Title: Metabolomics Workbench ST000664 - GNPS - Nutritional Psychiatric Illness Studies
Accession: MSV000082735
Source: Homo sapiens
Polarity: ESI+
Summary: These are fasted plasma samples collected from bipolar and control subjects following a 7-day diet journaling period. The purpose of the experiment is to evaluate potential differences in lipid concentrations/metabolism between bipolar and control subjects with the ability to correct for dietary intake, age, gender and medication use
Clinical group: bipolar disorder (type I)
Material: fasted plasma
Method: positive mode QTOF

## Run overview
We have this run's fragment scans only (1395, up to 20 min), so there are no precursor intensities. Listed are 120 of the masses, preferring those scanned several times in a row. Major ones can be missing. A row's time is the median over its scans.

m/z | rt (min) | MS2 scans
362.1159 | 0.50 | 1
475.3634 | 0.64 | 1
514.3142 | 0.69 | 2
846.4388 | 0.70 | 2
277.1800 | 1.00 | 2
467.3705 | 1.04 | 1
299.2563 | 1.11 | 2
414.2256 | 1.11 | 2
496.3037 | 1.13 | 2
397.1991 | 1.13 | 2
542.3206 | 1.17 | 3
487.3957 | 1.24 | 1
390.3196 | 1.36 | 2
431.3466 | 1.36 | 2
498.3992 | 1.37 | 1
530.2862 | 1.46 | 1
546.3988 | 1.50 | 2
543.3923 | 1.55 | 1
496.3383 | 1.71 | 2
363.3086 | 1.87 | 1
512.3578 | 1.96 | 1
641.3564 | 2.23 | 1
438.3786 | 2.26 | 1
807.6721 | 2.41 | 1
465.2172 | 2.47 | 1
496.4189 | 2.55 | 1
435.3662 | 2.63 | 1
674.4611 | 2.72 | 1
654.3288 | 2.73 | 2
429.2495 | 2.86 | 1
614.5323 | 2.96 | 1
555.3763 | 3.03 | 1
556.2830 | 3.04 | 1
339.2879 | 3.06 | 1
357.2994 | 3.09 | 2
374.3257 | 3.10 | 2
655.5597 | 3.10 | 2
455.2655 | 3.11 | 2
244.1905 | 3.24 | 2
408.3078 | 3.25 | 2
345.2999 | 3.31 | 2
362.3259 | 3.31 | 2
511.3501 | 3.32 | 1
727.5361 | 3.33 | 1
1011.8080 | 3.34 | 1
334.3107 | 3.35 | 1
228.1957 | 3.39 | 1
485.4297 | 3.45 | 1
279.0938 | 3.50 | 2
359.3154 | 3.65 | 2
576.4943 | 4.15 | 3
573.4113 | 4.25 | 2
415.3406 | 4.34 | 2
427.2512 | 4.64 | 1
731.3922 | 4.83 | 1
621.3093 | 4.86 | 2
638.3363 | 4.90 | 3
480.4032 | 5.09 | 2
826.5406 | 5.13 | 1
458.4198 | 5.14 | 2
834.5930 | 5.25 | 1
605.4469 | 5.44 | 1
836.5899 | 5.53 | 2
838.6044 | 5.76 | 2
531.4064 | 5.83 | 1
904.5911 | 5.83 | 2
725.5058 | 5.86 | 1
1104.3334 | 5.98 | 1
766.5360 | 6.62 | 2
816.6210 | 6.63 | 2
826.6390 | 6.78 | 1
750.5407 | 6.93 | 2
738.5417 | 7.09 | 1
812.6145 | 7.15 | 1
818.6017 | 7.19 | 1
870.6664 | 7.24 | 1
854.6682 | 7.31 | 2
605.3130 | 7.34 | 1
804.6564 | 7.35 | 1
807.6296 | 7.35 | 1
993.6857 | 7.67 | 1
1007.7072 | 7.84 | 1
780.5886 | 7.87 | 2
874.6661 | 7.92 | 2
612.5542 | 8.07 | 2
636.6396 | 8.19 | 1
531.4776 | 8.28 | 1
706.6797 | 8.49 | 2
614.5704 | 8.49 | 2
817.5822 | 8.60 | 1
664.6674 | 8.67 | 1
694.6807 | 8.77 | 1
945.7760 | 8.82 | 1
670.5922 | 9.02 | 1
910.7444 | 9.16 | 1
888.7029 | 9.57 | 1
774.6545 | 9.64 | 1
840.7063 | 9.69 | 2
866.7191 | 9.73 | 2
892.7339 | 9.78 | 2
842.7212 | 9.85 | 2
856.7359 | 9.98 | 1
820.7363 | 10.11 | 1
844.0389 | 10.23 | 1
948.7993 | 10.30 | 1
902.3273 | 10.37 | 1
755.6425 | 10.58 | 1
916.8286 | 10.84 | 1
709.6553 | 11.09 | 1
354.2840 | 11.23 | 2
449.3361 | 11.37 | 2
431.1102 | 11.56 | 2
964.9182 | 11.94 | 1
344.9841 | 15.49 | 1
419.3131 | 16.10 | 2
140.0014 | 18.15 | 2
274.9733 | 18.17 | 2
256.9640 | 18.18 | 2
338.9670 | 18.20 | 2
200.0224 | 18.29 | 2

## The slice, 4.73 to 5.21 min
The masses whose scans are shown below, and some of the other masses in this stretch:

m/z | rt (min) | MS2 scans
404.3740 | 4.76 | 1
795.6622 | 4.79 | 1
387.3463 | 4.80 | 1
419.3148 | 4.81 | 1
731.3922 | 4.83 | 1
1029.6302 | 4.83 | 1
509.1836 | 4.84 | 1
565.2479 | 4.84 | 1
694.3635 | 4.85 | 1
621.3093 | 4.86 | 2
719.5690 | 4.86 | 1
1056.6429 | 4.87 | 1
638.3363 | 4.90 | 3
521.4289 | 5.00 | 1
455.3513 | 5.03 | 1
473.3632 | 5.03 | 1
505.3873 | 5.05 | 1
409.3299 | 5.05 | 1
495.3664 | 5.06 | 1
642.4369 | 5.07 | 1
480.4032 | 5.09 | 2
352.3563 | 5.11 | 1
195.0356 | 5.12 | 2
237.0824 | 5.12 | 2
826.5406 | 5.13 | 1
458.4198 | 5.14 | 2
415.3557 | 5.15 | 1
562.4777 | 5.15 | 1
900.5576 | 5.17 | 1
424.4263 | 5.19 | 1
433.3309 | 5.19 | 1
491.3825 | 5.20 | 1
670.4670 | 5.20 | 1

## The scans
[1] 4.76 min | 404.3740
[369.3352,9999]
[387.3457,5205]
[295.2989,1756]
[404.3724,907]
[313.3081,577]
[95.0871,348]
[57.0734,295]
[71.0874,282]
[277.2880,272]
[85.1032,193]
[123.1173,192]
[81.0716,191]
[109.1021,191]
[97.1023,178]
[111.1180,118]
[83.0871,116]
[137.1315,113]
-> Tentatively the lipid MG 20:0 (C23H46O4, [M+NH4]+). (p = 0.52).
Fragment ions:
- m/z 295.2989 C20H39O+
- m/z 369.3352 C23H45O3+
- m/z 387.3457 C23H47O4+
- m/z 404.3724 precursor

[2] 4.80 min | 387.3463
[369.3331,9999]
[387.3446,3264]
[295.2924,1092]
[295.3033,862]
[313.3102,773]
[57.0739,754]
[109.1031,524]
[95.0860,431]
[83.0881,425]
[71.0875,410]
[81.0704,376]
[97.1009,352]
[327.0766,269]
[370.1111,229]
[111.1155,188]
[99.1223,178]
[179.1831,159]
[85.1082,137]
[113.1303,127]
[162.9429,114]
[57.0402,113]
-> Comes out with scan 1, and together they fit one molecule, C23H46O4, as [M+NH4]+ there and [M+H]+ here. So this ion is probably C23H47O4+.

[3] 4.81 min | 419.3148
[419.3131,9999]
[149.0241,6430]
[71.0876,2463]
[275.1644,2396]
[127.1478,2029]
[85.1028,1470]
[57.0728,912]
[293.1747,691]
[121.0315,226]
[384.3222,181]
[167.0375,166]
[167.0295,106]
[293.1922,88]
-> Neutral formula C26H42O4 ([M+H]+); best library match Bis(3,5,5-trimethylhexyl) phthalate, SMILES O(CCC(C)CC(C)(C)C)C(=O)c1ccccc1C(=O)OCCC(C)CC(C)(C)C. No standard was run, so an isomer is possible.
Fragment ions:
- m/z 127.1478 C9H19+
- m/z 149.0241 C8H5O3+
- m/z 275.1644 C17H23O3+
- m/z 293.1747 C17H25O4+
- m/z 419.3131 precursor

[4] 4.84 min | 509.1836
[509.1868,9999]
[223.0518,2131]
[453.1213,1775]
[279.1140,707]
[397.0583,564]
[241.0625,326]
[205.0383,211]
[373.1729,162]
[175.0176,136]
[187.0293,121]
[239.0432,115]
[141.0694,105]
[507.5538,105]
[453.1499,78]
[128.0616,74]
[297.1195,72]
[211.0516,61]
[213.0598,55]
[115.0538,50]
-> Reads as metal adduct ion. (p = 0.66)

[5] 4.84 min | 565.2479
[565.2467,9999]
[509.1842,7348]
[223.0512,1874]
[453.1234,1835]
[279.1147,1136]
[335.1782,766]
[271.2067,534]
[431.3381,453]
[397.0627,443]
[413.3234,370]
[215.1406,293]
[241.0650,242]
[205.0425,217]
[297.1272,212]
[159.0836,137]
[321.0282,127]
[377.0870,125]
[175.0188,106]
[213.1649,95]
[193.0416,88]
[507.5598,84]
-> Best ion formula, uncertain: C29H43O7P2+. (p = 0.58).
Fragment ions:
- m/z 271.2067 C19H27O+
- m/z 397.0627 C17H19O7P2+
- m/z 453.1234 C21H27O7P2+
- m/z 509.1842 C25H35O7P2+
- m/z 565.2467 precursor

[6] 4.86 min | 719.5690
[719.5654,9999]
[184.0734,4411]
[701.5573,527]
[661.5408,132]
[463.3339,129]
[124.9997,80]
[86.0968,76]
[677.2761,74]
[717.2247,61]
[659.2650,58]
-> Formula candidates: C39H80N2O7P+ 0.59. If right, neutral C39H79N2O7P, [M+H]+. Assuming C39H80N2O7P+: fragments: 701.5573 C39H78N2O6P+, 184.0734 C5H15NO4P+.

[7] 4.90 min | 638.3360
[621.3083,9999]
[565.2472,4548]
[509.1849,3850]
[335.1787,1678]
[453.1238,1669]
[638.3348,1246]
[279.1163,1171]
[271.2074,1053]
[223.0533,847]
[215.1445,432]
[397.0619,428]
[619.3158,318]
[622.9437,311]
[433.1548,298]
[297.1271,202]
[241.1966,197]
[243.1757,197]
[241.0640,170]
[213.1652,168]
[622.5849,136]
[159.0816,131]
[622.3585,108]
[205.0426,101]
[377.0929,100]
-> Best ion formula, uncertain: C33H54NO7P2+. (p = 0.59).
Fragment ions:
- m/z 215.1445 C15H19O+
- m/z 271.2074 C19H27O+
- m/z 397.0619 C17H19O7P2+
- m/z 453.1238 C21H27O7P2+
- m/z 509.1849 C25H35O7P2+
- m/z 565.2472 C29H43O7P2+
- m/z 621.3083 C33H51O7P2+
- m/z 638.3348 precursor
Ranked candidates for C33H50O7P2 [M+NH4]+:
- 39% CC(C)(C)c1ccc(OP2OCC3(CO2)COP(=O)(Oc2ccc(C(C)(C)C)cc2C(C)(C)C)OC3)c(C(C)(C)C)c1
- 61% other

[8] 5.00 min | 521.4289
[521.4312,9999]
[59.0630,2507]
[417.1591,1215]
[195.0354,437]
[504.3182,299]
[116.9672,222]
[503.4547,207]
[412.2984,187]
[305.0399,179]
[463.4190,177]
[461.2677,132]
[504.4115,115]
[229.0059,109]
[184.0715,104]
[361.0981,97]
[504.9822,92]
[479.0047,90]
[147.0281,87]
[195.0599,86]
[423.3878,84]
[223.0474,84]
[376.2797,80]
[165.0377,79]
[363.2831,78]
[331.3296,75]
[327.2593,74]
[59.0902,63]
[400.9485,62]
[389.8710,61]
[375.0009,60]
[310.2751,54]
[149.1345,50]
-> The ion is C31H57N2O4+. This ion alone may not settle the call.

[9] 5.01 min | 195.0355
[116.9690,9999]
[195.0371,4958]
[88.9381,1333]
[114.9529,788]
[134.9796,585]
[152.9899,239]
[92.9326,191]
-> Reads as inorganic or metal-containing ion. (p = 0.80)

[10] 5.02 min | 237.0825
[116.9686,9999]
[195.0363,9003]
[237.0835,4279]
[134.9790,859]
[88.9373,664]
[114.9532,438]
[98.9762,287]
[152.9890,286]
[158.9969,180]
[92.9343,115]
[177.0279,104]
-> Reads as inorganic or metal-containing ion. (p = 0.93)

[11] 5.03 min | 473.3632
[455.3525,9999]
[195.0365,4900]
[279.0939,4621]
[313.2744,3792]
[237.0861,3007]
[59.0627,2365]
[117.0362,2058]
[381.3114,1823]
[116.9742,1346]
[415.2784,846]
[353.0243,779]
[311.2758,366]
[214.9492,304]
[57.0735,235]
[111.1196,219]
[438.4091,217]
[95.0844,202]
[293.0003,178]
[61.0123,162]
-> Best ion formula, uncertain: C30H49O4+. This scan alone may not settle the call.

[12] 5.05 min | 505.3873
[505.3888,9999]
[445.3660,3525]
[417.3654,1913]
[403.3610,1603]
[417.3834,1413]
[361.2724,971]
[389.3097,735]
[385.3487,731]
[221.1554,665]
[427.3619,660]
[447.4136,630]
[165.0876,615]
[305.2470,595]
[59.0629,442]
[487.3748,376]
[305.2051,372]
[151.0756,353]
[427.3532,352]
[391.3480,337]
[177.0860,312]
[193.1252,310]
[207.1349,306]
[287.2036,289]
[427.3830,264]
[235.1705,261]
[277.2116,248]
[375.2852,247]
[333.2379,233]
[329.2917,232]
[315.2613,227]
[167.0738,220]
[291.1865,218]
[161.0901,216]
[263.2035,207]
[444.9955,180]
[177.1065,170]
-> Ion C31H53O5+, likely [M+H]+ of C31H52O5; structure open. (p = 0.70).
Fragment ions:
- m/z 151.0756 C9H11O2+
- m/z 221.1554 C14H21O2+
- m/z 235.1705 C15H23O2+
- m/z 305.2470 C20H33O2+
- m/z 361.2724 C23H37O3+
- m/z 385.3487 C27H45O+
- m/z 403.3610 C27H47O2+
- m/z 445.3660 C29H49O3+
- m/z 505.3888 precursor
Ranked candidates for C31H52O5 [M+H]+:
- 40% 3-(Acetyloxy)-5-hydroxycholestan-6-yl acetate #, CC(=O)OC1CCC2(C)C3CCC4(C)C(C(C)CCCC(C)C)CCC4C3CC(OC(C)=O)C2(O)C1
- 5% CCC(CCC(C)C1CCC2C3COC(=O)C4CC(O)C(OC(C)=O)CC4(C)C3CCC12C)C(C)C
- 55% other

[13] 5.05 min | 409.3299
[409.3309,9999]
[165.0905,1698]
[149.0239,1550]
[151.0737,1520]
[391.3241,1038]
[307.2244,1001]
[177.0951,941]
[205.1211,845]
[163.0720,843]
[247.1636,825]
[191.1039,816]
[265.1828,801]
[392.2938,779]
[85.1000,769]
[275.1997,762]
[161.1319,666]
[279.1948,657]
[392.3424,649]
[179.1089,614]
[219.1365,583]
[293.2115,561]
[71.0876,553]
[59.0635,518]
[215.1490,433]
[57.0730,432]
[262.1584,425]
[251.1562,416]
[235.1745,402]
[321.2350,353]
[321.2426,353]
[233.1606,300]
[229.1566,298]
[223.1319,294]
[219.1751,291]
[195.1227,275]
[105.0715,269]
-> Best ion formula, uncertain: C25H45O4+. This scan alone may not settle the call.

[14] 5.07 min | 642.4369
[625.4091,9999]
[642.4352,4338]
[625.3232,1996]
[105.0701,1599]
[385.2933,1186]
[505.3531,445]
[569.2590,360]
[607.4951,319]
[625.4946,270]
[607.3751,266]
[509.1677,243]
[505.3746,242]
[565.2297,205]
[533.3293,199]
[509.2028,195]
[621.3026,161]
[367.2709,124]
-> Best ion formula, uncertain: C38H60NO7+. (p = 0.51).
Fragment ions:
- m/z 105.0701 C8H9+
- m/z 385.2933 C22H41O5+
- m/z 505.3531 C30H49O6+
- m/z 625.4091 C38H57O7+
- m/z 642.4352 precursor
Ranked candidates for C38H56O7 [M+NH4]+:
- 10% CCCCCCCCCCCCCCCC(=O)OCC(O)C1OC(c2ccc(C)cc2)OC2COC(c3ccc(C)cc3)OC21 (in silico)
- 90% other

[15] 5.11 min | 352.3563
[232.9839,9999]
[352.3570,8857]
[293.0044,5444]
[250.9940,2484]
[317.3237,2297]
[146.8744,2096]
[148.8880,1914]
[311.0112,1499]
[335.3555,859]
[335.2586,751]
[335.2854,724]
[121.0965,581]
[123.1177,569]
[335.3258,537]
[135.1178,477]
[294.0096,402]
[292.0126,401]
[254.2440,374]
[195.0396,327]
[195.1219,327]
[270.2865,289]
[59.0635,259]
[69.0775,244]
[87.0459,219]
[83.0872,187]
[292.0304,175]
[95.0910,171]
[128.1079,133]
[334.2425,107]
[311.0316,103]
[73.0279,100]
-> By mass alone: 123.1177 C9H15+, 121.0965 C4H13N2O2+.

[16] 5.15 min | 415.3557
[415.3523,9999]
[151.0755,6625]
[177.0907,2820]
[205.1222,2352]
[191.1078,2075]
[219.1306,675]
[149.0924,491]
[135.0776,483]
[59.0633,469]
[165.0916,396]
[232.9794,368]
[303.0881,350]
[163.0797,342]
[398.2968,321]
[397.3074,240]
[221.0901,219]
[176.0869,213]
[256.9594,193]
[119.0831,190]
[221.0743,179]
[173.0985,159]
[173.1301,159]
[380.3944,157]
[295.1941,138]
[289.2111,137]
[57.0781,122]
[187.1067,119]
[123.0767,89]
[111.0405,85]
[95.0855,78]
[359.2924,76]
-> Formula candidates: C28H47O2+ 0.87. Assuming C28H47O2+: fragment formulas: 205.1222 C13H17O2+, 191.1078 C12H15O2+, 177.0907 C11H13O2+, 165.0916 C10H13O2+, 151.0755 C9H11O2+.

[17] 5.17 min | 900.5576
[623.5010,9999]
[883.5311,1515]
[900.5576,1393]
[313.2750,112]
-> Ion C47H83NO13P+, likely [M+NH4]+ of C47H79O13P; structure open. (p = 0.90). Class: Glycerophospholipids.
Fragment ions:
- m/z 883.5311 C47H80O13P+
- m/z 900.5576 precursor

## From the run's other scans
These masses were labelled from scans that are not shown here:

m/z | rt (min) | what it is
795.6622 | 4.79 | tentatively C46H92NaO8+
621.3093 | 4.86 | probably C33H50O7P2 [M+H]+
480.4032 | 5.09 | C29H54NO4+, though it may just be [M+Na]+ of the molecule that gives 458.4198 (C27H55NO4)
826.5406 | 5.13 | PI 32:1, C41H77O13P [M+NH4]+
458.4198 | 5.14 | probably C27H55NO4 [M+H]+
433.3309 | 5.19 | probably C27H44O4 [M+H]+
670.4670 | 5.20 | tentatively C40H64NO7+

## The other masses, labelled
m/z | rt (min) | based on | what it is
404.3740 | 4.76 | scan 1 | tentatively MG 20:0, C23H46O4 [M+NH4]+
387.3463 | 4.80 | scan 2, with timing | probably [M+H]+ of the molecule that gives 404.3740 (tentatively MG 20:0)
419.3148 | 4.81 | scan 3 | putatively Bis(3,5,5-trimethylhexyl) phthalate or an isomer, C26H42O4 [M+H]+, usually a lab contaminant
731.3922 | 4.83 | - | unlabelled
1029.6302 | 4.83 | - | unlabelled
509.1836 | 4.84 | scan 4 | probably a metal adduct ion
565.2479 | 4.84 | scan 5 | tentatively C29H43O7P2+
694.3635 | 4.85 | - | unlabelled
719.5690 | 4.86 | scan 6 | unlabelled
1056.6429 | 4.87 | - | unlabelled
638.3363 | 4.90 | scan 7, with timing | probably [M+NH4]+ of the molecule that gives 621.3093 (C33H50O7P2)
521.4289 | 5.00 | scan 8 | probably C31H57N2O4+
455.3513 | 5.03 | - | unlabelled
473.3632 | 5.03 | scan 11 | tentatively C30H49O4+
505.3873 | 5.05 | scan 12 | probably C31H52O5 [M+H]+
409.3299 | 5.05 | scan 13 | tentatively C25H45O4+
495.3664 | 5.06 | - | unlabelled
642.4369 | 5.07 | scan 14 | tentatively C38H60NO7+
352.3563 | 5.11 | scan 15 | unlabelled
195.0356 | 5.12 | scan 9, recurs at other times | probably an inorganic or metal-containing ion (perhaps background, or a peak's tail)
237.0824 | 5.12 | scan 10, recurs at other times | probably an inorganic or metal-containing ion (perhaps background, or a peak's tail)
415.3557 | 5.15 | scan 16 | unlabelled
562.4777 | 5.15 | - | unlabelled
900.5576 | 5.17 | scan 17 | probably C47H79O13P [M+NH4]+
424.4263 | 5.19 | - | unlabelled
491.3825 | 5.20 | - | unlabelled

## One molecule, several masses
- At 4.76 min, 2 masses probably come from one molecule, tentatively MG 20:0 (C23H46O4): 404.3740 [M+NH4]+ and 387.3463 [M+H]+.
- At 4.86 min, 2 masses probably come from one molecule, C33H50O7P2: 621.3093 [M+H]+ and 638.3363 [M+NH4]+.